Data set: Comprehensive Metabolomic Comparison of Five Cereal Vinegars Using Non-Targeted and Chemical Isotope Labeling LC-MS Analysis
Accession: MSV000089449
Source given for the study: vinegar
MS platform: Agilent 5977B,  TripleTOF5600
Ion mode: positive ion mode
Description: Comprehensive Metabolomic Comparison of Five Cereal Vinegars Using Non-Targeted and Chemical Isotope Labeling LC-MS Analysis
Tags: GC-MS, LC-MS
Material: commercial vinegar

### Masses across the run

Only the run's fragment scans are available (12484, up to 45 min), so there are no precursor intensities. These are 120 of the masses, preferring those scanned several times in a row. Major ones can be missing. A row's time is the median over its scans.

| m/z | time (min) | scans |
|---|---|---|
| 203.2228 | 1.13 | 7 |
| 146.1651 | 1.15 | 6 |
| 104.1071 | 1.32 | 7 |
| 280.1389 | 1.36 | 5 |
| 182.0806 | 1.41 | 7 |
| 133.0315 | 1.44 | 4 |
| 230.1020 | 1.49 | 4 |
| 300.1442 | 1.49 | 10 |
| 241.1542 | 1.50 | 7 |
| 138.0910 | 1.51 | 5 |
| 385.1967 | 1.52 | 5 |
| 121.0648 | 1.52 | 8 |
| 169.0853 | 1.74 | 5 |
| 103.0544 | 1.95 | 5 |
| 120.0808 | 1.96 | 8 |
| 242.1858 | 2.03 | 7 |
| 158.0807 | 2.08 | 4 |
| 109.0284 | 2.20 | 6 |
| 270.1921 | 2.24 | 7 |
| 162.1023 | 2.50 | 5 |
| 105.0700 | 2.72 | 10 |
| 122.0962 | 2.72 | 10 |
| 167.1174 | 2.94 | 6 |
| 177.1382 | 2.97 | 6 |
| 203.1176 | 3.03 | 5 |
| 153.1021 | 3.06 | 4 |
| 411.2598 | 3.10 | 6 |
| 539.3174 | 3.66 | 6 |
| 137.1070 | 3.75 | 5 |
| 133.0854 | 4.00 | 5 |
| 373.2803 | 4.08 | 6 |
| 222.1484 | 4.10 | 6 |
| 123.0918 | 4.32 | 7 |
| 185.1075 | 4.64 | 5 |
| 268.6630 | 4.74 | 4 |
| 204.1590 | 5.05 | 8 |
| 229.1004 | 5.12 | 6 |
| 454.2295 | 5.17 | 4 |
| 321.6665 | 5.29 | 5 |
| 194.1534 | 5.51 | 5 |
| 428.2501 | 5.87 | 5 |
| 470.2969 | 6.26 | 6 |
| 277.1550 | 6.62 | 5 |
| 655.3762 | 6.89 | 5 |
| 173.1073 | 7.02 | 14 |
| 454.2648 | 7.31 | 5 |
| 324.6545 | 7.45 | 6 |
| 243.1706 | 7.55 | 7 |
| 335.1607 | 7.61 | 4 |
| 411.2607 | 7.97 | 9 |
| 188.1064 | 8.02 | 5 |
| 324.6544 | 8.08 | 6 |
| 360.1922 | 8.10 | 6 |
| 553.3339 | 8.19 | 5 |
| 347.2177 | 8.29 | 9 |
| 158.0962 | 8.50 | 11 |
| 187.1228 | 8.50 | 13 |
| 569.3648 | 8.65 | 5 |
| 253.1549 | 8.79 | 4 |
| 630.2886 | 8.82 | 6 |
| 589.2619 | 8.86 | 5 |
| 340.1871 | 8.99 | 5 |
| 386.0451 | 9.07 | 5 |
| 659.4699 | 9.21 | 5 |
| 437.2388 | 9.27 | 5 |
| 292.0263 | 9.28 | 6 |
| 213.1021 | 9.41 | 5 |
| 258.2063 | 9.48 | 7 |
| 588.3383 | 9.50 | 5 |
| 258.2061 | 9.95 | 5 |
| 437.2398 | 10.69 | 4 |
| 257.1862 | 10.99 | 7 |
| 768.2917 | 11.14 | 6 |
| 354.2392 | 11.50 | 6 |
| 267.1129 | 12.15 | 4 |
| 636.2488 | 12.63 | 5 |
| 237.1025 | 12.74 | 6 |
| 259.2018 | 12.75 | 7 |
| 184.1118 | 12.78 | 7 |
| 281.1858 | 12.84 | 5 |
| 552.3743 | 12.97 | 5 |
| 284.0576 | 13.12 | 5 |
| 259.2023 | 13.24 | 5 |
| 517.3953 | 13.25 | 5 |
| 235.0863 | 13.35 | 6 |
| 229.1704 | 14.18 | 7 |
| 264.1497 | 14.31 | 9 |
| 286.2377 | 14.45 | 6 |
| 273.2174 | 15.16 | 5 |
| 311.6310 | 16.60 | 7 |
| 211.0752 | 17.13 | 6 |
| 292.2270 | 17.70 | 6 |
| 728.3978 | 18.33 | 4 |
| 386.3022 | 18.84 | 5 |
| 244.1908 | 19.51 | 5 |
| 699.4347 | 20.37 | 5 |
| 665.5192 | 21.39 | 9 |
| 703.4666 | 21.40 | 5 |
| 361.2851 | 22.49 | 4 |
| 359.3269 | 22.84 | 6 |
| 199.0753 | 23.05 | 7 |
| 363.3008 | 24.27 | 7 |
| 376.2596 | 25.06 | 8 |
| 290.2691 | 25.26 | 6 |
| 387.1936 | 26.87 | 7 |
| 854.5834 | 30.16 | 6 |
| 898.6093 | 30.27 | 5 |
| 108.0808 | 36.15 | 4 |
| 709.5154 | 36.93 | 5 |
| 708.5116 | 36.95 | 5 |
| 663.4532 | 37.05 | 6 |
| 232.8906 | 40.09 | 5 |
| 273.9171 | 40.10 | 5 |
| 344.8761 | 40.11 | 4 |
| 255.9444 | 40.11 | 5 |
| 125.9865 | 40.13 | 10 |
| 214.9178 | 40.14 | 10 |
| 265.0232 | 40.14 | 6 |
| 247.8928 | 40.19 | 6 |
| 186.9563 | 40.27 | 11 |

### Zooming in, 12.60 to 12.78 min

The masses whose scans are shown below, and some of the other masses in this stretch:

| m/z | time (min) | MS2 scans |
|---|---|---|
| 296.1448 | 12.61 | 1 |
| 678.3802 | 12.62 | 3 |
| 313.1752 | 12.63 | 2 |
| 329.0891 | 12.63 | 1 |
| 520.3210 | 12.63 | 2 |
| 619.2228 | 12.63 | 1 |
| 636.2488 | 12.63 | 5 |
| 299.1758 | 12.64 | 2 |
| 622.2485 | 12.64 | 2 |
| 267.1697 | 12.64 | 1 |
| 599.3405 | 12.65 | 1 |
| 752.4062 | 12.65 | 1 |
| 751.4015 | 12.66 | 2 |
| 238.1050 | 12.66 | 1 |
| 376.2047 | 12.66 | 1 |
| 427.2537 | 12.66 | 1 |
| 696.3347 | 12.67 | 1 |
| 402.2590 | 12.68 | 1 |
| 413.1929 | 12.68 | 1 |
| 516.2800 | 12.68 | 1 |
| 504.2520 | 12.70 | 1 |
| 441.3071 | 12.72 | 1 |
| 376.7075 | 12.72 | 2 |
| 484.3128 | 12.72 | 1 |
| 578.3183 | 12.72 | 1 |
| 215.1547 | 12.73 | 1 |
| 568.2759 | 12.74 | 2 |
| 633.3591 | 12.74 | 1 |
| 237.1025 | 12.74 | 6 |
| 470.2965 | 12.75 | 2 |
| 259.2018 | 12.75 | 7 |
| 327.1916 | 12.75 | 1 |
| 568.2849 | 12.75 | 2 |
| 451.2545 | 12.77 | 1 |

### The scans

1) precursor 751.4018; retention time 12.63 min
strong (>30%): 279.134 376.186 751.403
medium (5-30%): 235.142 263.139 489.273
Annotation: C39H55N6O9+; most likely C39H54N6O9 as [M+H]+. No structure assigned. (p = 0.96). Class: Polypeptides.
Peak formulas, by exact mass: m/z 263.139 C14H19N2O3+; m/z 376.186 C19H26N3O5+; m/z 751.403 C39H55N6O9+ precursor
Chance of each structure for C39H54N6O9 [M+H]+: CCC(C)C(NC(=O)C(NC(=O)C(N)Cc1ccc(O)cc1)C(C)C)C(=O)N1CCCC1C(=O)N1CCCC1C(=O)NC(Cc1ccc(O)cc1)C(=O)O (in silico) (0.07); CC(C)CC(NC(=O)C(NC(=O)C(N)Cc1ccc(O)cc1)C(C)C)C(=O)N1CCCC1C(=O)N1CCCC1C(=O)NC(Cc1ccc(O)cc1)C(=O)O (in silico) (0.06); not listed (0.87)

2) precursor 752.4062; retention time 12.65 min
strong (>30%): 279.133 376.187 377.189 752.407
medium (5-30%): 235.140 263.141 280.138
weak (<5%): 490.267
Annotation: C39H55N6O9+; most likely C39H54N6O9 as [M+H]+. No structure assigned. (p = 0.82) Class: Polypeptides. The selected precursor is its M+1 isotope peak.

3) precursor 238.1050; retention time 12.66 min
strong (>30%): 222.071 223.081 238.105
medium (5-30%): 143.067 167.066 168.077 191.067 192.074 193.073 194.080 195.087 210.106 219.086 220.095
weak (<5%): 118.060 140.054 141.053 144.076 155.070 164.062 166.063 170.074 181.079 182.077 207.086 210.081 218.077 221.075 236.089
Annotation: Composition C15H13N2O+; not identified further. The selected precursor is its M+1 isotope peak.

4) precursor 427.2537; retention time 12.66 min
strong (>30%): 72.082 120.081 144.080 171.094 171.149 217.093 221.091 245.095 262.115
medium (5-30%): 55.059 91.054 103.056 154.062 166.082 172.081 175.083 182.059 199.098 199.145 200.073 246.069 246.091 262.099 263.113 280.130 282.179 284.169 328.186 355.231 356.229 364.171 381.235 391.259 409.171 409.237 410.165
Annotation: By mass alone: 144.080 C10H10N+, 120.081 C8H10N+. Commonly read as 120.081 (phenylalanine immonium), though other structures fit. No confident formula. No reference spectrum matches.

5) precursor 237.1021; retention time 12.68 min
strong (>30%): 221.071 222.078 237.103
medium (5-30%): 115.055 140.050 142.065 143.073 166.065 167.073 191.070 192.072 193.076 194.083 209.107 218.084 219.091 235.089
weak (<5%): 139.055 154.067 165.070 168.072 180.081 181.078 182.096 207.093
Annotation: Composition C15H13N2O+; not identified further. (p = 1.00).
Peak formulas, by exact mass: m/z 115.055 C9H7+; m/z 139.055 C11H7+; m/z 140.050 C10H6N+; m/z 142.065 C10H8N+; m/z 165.070 C13H9+; m/z 166.065 C12H8N+; m/z 167.073 C12H9N+•; m/z 180.081 C13H10N+; m/z 182.096 C13H12N+; m/z 193.076 C13H9N2+; m/z 194.083 C13H10N2+•; m/z 207.093 C14H11N2+; m/z 209.107 C14H13N2+; m/z 218.084 C15H10N2+•; m/z 219.091 C15H11N2+; m/z 221.071 C14H9N2O+; m/z 222.078 C14H10N2O+•; m/z 237.103 C15H13N2O+ precursor

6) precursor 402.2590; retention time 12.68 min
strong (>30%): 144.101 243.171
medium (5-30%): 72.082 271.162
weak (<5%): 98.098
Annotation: C19H36N3O6+; most likely C19H35N3O6 as [M+H]+. No structure assigned. (p = 0.98). Class: Carboxylic acids and derivatives.
Peak formulas, by exact mass: m/z 144.101 C7H14NO2+; m/z 243.171 C12H23N2O3+

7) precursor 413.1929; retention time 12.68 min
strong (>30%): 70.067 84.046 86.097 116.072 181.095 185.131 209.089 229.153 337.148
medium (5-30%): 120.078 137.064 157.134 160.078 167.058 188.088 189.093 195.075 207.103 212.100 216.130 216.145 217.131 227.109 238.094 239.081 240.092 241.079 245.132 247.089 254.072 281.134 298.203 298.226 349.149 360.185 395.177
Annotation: By mass alone: 157.134 C8H17N2O+, 86.097 C5H12N+. Commonly read as 86.097 (leucine or isoleucine immonium), though other structures fit. No confident formula. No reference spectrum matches.

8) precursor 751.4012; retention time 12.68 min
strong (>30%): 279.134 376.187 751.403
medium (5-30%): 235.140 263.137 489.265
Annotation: C39H55N6O9+; most likely C39H54N6O9 as [M+H]+. No structure assigned. (p = 0.96). Class: Polypeptides.
Peak formulas, by exact mass: m/z 235.140 C8H19N4O4+; m/z 376.187 C19H26N3O5+; m/z 751.403 C39H55N6O9+ precursor
Chance of each structure for C39H54N6O9 [M+H]+: CCC(C)C(NC(=O)C(NC(=O)C(N)Cc1ccc(O)cc1)C(C)C)C(=O)N1CCCC1C(=O)N1CCCC1C(=O)NC(Cc1ccc(O)cc1)C(=O)O (in silico) (0.07); CC(C)CC(NC(=O)C(NC(=O)C(N)Cc1ccc(O)cc1)C(C)C)C(=O)N1CCCC1C(=O)N1CCCC1C(=O)NC(Cc1ccc(O)cc1)C(=O)O (in silico) (0.06); not listed (0.87)

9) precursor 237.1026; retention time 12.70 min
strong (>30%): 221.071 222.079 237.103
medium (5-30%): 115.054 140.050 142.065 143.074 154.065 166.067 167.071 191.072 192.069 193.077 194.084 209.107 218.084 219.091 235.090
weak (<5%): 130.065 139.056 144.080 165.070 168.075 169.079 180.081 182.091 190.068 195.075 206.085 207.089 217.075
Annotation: Composition C15H13N2O+; not identified further. (p = 1.00).
Peak formulas, by exact mass: m/z 115.054 C9H7+; m/z 130.065 C9H8N+; m/z 140.050 C10H6N+; m/z 142.065 C10H8N+; m/z 143.074 C10H9N+•; m/z 144.080 C10H10N+; m/z 154.065 C11H8N+; m/z 165.070 C13H9+; m/z 180.081 C13H10N+; m/z 191.072 C14H9N+•; m/z 192.069 C13H8N2+•; m/z 193.077 C13H9N2+; m/z 194.084 C13H10N2+•; m/z 209.107 C14H13N2+; m/z 218.084 C15H10N2+•; m/z 219.091 C15H11N2+; m/z 221.071 C14H9N2O+; m/z 222.079 C14H10N2O+•; m/z 237.103 C15H13N2O+ precursor

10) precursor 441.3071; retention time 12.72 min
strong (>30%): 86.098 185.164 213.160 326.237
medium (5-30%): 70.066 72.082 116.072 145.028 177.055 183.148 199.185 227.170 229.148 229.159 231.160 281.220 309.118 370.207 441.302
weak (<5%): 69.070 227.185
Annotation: C22H41N4O5+; most likely C22H40N4O5 as [M+H]+. No structure assigned. (p = 0.95).
Peak formulas, by exact mass: m/z 69.070 C5H9+; m/z 86.098 C5H12N+; m/z 116.072 C5H10NO2+; m/z 145.028 C9H5O2+; m/z 177.055 C10H9O3+; m/z 185.164 C10H21N2O+; m/z 213.160 C11H21N2O2+; m/z 229.148 C15H19NO+•; m/z 229.159 C16H21O+; m/z 326.237 C21H30N2O+•

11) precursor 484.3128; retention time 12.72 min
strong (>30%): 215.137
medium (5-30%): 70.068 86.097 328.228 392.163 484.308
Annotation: C23H42N5O6+; most likely C23H41N5O6 as [M+H]+. No structure assigned. (p = 0.95). Class: Polypeptides.
Peak formulas, by exact mass: m/z 86.097 C5H12N+; m/z 328.228 C21H30NO2+; m/z 484.308 C23H42N5O6+ precursor

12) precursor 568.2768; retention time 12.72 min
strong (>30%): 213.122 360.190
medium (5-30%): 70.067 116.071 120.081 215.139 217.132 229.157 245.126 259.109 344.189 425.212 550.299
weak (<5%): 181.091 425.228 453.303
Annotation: C29H38N5O7+; most likely C29H37N5O7 as [M+H]+. No structure assigned. (p = 0.93).
Peak formulas, by exact mass: m/z 116.071 C5H10NO2+; m/z 120.081 C8H10N+; m/z 213.122 C8H15N5O2+•; m/z 215.139 C10H19N2O3+; m/z 229.157 C14H19N3+•; m/z 259.109 C14H15N2O3+; m/z 425.228 C21H33N2O7+
Chance of each structure for C29H37N5O7 [M+H]+: O=C1CCC(C(=O)N2CCCC2C(=O)NC(Cc2ccccc2)C(=O)N2CCCC2C(=O)N2CCCC2C(=O)O)N1 (in silico) (0.17); not listed (0.83)

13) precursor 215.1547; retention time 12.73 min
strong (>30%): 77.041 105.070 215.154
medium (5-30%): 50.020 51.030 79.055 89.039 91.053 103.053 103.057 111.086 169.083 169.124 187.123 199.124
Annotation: Best ion formula, uncertain: C14H19N2+. (p = 0.70).
Peak formulas, by exact mass: m/z 79.055 C6H7+; m/z 89.039 C7H5+; m/z 91.053 C7H7+; m/z 103.053 C8H7+; m/z 105.070 C8H9+; m/z 187.123 C12H15N2+; m/z 199.124 C13H15N2+; m/z 215.154 C14H19N2+ precursor

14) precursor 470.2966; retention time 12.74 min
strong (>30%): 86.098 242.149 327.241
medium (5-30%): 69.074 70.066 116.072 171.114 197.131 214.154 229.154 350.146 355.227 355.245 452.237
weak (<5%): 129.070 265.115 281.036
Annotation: C22H40N5O6+; most likely C22H39N5O6 as [M+H]+. No structure assigned. (p = 0.96).
Peak formulas, by exact mass: m/z 86.098 C5H12N+; m/z 129.070 C10H9+; m/z 171.114 C8H15N2O2+; m/z 197.131 C15H17+; m/z 214.154 C10H20N3O2+; m/z 229.154 C11H21N2O3+; m/z 242.149 C11H20N3O3+; m/z 265.115 C8H17N4O6+; m/z 355.227 C21H29N3O2+•

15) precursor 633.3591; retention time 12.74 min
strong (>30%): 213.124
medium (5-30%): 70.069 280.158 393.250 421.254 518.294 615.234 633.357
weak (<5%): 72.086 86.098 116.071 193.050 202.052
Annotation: C31H49N6O8+; most likely C31H48N6O8 as [M+H]+. No structure assigned. (p = 0.95). Class: Polypeptides.
Peak formulas, by exact mass: m/z 116.071 C5H10NO2+; m/z 213.124 C10H17N2O3+; m/z 518.294 C26H40N5O6+; m/z 633.357 C31H49N6O8+ precursor
Chance of each structure for C31H48N6O8 [M+H]+: CCC(C)C(NC(=O)C(NC(=O)C1CCCN1C(=O)C1CCC(=O)N1)C(C)C)C(=O)N1CCCC1C(=O)N1CCCC1C(=O)O (in silico) (0.15); CC(C)CC(NC(=O)C(NC(=O)C1CCCN1C(=O)C1CCC(=O)N1)C(C)C)C(=O)N1CCCC1C(=O)N1CCCC1C(=O)O (in silico) (0.04); not listed (0.81)

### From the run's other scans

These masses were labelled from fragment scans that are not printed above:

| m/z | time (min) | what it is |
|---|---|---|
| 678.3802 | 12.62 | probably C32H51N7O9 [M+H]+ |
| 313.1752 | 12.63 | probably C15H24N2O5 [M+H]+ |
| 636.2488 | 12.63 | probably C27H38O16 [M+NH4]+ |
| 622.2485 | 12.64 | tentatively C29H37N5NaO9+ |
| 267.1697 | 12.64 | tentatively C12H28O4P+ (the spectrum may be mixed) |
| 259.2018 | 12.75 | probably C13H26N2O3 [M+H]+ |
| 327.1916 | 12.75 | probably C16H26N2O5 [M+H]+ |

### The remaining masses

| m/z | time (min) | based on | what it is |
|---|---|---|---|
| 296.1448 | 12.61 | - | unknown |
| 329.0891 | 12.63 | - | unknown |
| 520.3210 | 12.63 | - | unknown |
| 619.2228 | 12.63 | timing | probably [M+H]+ of the molecule that gives 636.2488 (C27H38O16) |
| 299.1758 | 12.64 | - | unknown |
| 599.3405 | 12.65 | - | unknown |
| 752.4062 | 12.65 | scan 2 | perhaps an isotope peak of C39H55N6O9+ |
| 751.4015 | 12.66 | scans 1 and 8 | probably C39H54N6O9 [M+H]+ |
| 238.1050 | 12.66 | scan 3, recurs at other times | perhaps an isotope peak of C15H13N2O+ (perhaps background, or a peak's tail) |
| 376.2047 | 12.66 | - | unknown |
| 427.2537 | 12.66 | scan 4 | unknown |
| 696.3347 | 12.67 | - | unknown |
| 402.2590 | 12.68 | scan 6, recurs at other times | probably C19H35N3O6 [M+H]+ (perhaps background, or a peak's tail) |
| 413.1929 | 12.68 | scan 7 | unknown |
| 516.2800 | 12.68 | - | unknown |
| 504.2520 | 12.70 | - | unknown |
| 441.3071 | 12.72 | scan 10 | probably C22H40N4O5 [M+H]+ |
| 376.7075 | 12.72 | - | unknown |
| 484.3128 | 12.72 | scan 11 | probably C23H41N5O6 [M+H]+ |
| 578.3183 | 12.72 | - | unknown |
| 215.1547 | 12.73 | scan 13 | tentatively C14H19N2+ |
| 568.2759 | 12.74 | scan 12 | probably C29H37N5O7 [M+H]+ |
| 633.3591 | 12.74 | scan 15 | probably C31H48N6O8 [M+H]+ |
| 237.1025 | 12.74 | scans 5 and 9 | C15H13N2O+ |
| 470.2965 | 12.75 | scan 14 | probably C22H39N5O6 [M+H]+ |
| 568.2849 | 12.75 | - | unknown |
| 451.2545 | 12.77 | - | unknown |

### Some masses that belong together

- At 12.63 min, 2 masses probably come from one molecule, C27H38O16: 636.2488 [M+NH4]+ and 619.2228 [M+H]+.